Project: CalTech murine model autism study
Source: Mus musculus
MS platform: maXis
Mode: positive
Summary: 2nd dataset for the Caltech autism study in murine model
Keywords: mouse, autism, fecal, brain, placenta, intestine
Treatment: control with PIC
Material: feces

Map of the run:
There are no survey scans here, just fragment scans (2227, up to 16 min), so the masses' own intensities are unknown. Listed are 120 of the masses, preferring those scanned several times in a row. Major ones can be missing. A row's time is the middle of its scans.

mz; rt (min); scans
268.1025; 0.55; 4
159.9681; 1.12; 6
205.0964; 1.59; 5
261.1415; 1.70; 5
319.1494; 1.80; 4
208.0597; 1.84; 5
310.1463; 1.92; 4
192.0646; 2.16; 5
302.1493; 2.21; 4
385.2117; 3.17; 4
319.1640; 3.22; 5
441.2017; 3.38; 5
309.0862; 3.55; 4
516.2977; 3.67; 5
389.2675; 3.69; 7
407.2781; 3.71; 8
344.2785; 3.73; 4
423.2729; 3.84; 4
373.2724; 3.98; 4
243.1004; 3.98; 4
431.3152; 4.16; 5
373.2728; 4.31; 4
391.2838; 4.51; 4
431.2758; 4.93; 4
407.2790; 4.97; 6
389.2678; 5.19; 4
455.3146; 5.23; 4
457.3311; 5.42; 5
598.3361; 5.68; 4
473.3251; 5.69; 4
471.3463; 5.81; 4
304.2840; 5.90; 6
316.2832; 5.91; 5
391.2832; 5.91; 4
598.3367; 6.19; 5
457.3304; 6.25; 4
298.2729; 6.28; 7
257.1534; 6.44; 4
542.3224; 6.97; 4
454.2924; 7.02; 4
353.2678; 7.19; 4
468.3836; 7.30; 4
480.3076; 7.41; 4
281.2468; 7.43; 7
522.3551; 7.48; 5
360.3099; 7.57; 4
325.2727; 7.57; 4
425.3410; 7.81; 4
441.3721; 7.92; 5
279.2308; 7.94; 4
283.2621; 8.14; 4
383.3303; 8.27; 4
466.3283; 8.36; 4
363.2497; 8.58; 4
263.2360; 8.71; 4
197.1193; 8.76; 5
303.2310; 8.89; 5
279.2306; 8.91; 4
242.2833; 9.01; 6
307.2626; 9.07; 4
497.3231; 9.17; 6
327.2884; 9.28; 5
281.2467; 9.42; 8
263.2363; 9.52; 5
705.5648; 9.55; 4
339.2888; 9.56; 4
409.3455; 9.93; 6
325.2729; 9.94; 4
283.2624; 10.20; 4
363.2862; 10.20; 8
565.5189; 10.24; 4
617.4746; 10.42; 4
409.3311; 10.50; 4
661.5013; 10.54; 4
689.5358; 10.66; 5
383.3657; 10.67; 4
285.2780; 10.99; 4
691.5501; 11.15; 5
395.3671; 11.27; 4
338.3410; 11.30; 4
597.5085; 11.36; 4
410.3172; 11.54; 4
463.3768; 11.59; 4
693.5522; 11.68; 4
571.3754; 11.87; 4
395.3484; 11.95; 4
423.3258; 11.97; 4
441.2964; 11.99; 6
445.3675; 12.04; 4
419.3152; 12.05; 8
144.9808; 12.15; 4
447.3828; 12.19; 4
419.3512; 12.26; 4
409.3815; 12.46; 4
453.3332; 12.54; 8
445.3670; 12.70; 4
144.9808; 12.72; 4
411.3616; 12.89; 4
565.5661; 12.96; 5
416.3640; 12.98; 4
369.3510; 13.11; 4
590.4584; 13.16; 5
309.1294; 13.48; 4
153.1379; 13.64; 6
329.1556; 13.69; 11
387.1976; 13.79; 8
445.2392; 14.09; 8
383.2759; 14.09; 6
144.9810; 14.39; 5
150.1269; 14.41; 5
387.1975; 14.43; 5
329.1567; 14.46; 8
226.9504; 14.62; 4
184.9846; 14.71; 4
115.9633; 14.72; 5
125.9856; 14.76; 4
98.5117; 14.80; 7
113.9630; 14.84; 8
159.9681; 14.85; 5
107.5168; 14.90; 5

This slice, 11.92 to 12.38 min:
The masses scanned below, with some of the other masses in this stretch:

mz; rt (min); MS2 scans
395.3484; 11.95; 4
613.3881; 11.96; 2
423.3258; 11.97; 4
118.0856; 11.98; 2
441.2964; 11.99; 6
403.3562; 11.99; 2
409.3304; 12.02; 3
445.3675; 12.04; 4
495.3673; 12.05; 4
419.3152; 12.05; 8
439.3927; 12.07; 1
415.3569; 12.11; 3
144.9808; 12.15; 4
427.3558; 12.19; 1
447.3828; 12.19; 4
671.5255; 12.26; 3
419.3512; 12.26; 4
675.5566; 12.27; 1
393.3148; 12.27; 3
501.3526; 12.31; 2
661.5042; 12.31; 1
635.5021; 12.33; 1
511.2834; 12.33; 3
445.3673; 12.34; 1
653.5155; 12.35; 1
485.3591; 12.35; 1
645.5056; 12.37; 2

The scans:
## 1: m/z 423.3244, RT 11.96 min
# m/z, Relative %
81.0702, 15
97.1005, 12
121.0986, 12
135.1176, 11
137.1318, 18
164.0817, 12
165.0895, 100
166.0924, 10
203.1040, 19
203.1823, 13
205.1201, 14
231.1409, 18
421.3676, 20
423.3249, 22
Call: Tentative composition C29H43O2+. (p = 0.86).
Annotated peaks:
  81.0702 C6H9+
  97.1005 C7H13+
  137.1318 C10H17+
  164.0817 C10H12O2+•
  165.0895 C10H13O2+
  423.3249 precursor

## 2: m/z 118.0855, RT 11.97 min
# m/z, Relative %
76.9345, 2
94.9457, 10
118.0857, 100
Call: Tentative composition C5H12NO2+.

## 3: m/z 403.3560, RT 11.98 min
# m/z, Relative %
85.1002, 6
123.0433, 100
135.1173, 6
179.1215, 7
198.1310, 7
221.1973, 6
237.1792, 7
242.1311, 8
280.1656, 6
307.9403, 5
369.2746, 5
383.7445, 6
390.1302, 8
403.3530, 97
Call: Tentative composition C27H47O2+. (p = 0.82).
Ranked candidates for C27H46O2 [M+H]+:
  icosyl benzoate, CCCCCCCCCCCCCCCCCCCCOC(=O)c1ccccc1 (19%)
  2-octyldodecyl benzoate, CCCCCCCCCCC(CCCCCCCC)COC(=O)c1ccccc1 (6%)
  something else (75%)
Annotated peaks:
  85.1002 C6H13+
  123.0433 C7H7O2+
  403.3530 precursor

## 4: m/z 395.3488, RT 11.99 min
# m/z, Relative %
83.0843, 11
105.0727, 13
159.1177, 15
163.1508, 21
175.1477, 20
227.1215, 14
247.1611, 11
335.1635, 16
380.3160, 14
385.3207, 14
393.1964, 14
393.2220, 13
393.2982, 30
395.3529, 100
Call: By mass alone: 83.0843 C6H11+.

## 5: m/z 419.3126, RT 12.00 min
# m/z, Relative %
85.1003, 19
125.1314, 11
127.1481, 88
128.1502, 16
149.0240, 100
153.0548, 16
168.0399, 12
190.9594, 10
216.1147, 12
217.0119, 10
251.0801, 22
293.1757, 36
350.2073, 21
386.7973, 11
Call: Composition C26H43O4+; not identified further. This scan alone may not settle the call.

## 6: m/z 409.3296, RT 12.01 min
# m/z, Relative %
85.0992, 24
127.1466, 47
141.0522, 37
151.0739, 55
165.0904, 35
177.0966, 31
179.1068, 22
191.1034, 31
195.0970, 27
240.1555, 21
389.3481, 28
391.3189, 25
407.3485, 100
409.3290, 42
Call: Mass differences fit H2O to 391.3189.

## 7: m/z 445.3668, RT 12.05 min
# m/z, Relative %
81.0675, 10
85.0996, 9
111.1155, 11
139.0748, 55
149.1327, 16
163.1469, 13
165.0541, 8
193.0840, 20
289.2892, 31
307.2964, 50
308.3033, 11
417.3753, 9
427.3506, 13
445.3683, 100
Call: Ion C29H49O3+, likely [M+H]+ of C29H48O3; structure open. (p = 0.73).
Annotated peaks:
  111.1155 C8H15+
  139.0748 C8H11O2+
  149.1327 C11H17+
  163.1469 C12H19+
  165.0541 C9H9O3+
  193.0840 C11H13O3+
  289.2892 C21H37+
  445.3683 precursor

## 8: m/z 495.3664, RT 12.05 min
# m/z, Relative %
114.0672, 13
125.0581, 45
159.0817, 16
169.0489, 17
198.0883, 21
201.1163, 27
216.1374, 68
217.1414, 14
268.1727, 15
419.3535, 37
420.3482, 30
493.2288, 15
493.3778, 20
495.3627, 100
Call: Unassigned.

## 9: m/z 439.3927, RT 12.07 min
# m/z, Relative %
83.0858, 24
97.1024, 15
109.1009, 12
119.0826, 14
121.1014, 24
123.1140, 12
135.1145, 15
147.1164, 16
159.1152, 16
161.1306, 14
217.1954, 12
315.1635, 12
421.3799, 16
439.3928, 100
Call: Tentative composition C31H51O+.

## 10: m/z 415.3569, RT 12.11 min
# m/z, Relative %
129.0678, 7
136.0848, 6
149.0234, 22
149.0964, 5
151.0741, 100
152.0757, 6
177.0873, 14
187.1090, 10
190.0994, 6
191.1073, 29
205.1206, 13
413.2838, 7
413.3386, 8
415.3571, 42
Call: Tentative composition C28H47O2+. This scan alone may not settle the call. (p = 0.69).
Ranked candidates for C28H46O2 [M+H]+:
  CC(=CCCC1(C)CCc2cc(O)c(C)c(C)c2O1)CCCC(C)CCCC(C)C (5%)
  CC(C)=CCCC(C)CCCC(C)CCCC1(C)CCc2cc(O)c(C)c(C)c2O1 (5%)
  CC(=CCCC(C)CCCC1(C)CCc2cc(O)c(C)c(C)c2O1)CCCC(C)C (4%)
  CC(=CCCC1(C)CCc2c(C)c(O)cc(C)c2O1)CCCC(C)CCCC(C)C (4%)
  CC(=CCCC(C)CCCC1(C)CCc2c(C)c(O)cc(C)c2O1)CCCC(C)C (4%)
  something else (78%)
Annotated peaks:
  149.0964 C10H13O+
  151.0741 C9H11O2+
  205.1206 C13H17O2+
  415.3571 precursor

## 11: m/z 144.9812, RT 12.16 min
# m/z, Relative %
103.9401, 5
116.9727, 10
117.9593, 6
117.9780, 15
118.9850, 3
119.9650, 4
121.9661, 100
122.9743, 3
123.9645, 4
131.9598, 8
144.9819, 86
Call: Likely inorganic or metal-containing ion. (p = 0.80)

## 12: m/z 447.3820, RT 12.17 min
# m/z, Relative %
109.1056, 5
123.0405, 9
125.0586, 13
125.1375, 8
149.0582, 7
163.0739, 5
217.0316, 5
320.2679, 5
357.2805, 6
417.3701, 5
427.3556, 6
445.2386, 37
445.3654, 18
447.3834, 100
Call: Tentative composition C29H51O3+.

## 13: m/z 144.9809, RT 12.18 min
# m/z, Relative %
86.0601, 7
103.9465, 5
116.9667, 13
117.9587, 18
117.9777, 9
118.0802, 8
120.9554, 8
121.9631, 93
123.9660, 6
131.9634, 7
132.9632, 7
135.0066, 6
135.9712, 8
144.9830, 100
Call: Likely inorganic or metal-containing ion. (p = 0.80)

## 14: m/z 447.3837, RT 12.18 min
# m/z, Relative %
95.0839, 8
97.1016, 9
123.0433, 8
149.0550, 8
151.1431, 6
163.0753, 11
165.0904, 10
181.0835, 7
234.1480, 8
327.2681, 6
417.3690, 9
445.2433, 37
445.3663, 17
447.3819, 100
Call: Tentative composition C29H51O3+. This scan alone may not settle the call.

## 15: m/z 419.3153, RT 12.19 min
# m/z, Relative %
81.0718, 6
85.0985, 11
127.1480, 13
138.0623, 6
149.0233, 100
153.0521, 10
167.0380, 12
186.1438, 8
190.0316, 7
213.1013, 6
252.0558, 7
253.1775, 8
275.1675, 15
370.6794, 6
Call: Ion C26H43O4+, likely [M+H]+ of C26H42O4; structure open. (p = 0.83). Class: Benzene and substituted derivatives.
Ranked candidates for C26H42O4 [M+H]+:
  Diisononyl phthalate, CC(C)CCCCCCOC(=O)c1ccccc1C(=O)OCCCCCCC(C)C (26%)
  Octyl decyl phthalate, CCCCCCCCCCOC(=O)c1ccccc1C(=O)OCCCCCCCC (4%)
  bis(4,5-dimethylheptyl) benzene-1,2-dicarboxylate, CCC(C)C(C)CCCOC(=O)c1ccccc1C(=O)OCCCC(C)C(C)CC (3%)
  something else (67%)
Annotated peaks:
  127.1480 C9H19+
  149.0233 C8H5O3+
  253.1775 C15H25O3+

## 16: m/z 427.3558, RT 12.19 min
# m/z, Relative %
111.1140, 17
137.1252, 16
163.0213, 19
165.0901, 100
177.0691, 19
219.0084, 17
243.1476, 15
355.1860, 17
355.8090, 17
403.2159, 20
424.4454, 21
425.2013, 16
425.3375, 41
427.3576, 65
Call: Tentative composition C29H47O2+. Some main peaks are unassigned, so the spectrum may be mixed.

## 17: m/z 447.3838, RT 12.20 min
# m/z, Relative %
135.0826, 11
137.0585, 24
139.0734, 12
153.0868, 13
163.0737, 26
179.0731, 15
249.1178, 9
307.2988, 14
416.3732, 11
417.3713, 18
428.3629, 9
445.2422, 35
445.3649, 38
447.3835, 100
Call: Tentative composition C29H51O3+. This scan alone may not settle the call.

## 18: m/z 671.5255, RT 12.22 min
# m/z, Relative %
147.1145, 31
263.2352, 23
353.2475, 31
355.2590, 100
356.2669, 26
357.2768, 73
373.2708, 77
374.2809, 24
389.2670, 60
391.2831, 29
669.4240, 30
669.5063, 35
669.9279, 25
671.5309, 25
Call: Tentative composition C42H71O6+. This scan alone may not settle the call. (p = 0.83).
Annotated peaks:
  263.2352 C18H31O+
  353.2475 C24H33O2+
  357.2768 C24H37O2+
  373.2708 C24H37O3+
  374.2809 C24H38O3+•
  389.2670 C24H37O4+
  391.2831 C24H39O4+

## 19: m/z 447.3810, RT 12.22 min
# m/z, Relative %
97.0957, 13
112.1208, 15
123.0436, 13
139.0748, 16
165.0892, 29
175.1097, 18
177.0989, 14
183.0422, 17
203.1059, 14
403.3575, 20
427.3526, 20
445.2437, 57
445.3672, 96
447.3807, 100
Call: Tentative composition C29H51O3+. This scan alone may not settle the call.

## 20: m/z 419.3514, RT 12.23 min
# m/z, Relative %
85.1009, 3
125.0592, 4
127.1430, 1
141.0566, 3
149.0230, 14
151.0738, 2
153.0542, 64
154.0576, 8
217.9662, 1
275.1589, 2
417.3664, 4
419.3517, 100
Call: Tentative composition C27H47O3+. The call may need more than this one scan. (p = 0.51).
Ranked candidates for C27H46O3 [M+H]+:
  Cc1cc(O)cc2c1OC(C)(CCCC(C)CCCC(C)CCCC(C)CO)CC2 (13%)
  something else (87%)
Annotated peaks:
  85.1009 C6H13+
  125.0592 C7H9O2+
  153.0542 C8H9O3+
  419.3517 precursor

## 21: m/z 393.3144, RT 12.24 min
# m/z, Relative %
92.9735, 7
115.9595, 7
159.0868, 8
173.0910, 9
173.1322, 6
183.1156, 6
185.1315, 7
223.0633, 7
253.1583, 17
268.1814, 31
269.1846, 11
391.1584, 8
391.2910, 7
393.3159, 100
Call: Tentative composition C28H41O+.

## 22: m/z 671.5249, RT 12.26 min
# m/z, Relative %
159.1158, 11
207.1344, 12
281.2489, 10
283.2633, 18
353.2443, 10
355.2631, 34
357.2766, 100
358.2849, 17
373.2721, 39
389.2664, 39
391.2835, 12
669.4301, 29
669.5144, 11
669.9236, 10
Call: Tentative composition C42H71O6+. (p = 0.85).
Annotated peaks:
  159.1158 C12H15+
  283.2633 C18H35O2+
  353.2443 C24H33O2+
  355.2631 C24H35O2+
  357.2766 C24H37O2+
  358.2849 C24H38O2+•
  373.2721 C24H37O3+
  389.2664 C24H37O4+
  391.2835 C24H39O4+

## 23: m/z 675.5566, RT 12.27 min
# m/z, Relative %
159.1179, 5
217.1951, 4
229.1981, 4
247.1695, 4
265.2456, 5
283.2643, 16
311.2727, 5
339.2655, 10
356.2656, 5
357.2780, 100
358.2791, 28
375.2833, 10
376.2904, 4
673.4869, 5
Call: Ion C42H75O6+, likely [M+H]+ of C42H74O6; structure open. This scan alone may not settle the call. (p = 0.74).
Ranked candidates for C42H74O6 [M+H]+:
  CCCCCCC(O)CCCCCCCCCCC(=O)OC1CCC2(C)C(CCC3C2CC(O)C2(C)C(C(C)CCC(=O)O)CCC32)C1 (in silico) (6%)
  CCCCCCC(O)CCCCCCCCCCC(=O)OC1CCC2(C)C(C1)CC(O)C1C2CCC2(C)C(C(C)CCC(=O)O)CCC12 (in silico) (4%)
  something else (90%)
Annotated peaks:
  217.1951 C16H25+
  311.2727 C23H35+
  339.2655 C24H35O+
  357.2780 C24H37O2+

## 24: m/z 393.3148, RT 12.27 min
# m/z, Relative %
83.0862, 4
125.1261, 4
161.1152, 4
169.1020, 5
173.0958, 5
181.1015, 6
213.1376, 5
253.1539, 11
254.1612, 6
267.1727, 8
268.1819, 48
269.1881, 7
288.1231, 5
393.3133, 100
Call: Tentative composition C28H41O+. (p = 0.68).
Annotated peaks:
  173.0958 C12H13O+
  267.1727 C19H23O+
  268.1819 C19H24O+•
  393.3133 precursor

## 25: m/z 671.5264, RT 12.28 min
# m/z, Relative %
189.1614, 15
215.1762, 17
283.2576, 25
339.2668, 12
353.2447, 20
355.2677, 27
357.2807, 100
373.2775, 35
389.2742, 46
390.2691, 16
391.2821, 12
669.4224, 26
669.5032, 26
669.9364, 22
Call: Tentative composition C42H71O6+. This scan alone may not settle the call. Some main peaks are unassigned, so the spectrum may be mixed.

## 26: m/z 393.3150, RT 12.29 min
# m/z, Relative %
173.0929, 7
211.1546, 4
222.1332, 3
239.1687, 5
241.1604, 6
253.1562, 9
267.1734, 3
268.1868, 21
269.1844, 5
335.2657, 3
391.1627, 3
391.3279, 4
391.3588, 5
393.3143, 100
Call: Tentative composition C28H41O+. This scan alone may not settle the call.

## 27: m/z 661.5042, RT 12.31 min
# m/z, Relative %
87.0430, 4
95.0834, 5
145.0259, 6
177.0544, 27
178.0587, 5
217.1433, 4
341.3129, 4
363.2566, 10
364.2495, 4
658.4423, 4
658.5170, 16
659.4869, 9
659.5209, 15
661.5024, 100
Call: By mass alone: 87.0430 C4H7O2+.

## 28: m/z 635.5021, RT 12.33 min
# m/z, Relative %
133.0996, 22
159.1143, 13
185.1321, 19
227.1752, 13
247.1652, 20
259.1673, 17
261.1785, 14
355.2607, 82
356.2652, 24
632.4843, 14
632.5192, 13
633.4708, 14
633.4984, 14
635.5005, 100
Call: No confident match or formula.

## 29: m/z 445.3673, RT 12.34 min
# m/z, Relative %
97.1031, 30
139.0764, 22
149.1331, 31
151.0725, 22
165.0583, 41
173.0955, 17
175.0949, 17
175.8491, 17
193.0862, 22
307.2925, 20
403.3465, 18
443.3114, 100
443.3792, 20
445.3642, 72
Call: Composition C29H49O3+; not identified further. This scan alone may not settle the call. Some main peaks are unassigned, so the spectrum may be mixed.

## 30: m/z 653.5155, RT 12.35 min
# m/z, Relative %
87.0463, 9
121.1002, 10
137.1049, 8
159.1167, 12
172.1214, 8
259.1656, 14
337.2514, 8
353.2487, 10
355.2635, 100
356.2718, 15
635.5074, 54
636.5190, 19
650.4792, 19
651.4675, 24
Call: By mass alone: 159.1167 C12H15+, 121.1002 C9H13+.

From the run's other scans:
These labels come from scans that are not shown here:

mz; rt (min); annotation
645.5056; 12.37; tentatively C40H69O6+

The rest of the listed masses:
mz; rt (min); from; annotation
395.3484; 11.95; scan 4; unassigned
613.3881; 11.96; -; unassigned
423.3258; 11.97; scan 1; tentatively C29H43O2+
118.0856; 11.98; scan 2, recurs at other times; tentatively C5H12NO2+ (perhaps background, or a peak's tail)
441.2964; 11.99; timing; probably [M+Na]+ of the molecule that gives 419.3152 (C26H42O4)
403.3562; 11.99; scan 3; tentatively C27H47O2+
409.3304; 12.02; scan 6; unassigned
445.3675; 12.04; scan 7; probably C29H48O3 [M+H]+
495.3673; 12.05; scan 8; unassigned
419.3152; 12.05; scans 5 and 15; probably C26H42O4 [M+H]+
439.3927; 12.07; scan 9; tentatively C31H51O+
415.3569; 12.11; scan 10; tentatively C28H47O2+
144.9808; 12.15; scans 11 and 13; probably an inorganic or metal-containing ion
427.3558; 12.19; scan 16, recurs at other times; tentatively C29H47O2+ (the spectrum may be mixed) (perhaps background, or a peak's tail)
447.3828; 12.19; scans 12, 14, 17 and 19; tentatively C29H51O3+
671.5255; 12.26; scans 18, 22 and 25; tentatively C42H71O6+
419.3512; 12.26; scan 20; tentatively C27H47O3+
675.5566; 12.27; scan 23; probably C42H74O6 [M+H]+
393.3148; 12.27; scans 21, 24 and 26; tentatively C28H41O+
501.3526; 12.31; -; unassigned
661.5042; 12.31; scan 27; unassigned
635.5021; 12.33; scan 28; unassigned
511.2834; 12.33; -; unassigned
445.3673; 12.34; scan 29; probably C29H49O3+ (the spectrum may be mixed)
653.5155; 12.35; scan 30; unassigned
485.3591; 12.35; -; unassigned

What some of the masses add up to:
- At 12.05 min, 2 masses probably come from one molecule, C26H42O4: 419.3152 [M+H]+ and 441.2964 [M+Na]+.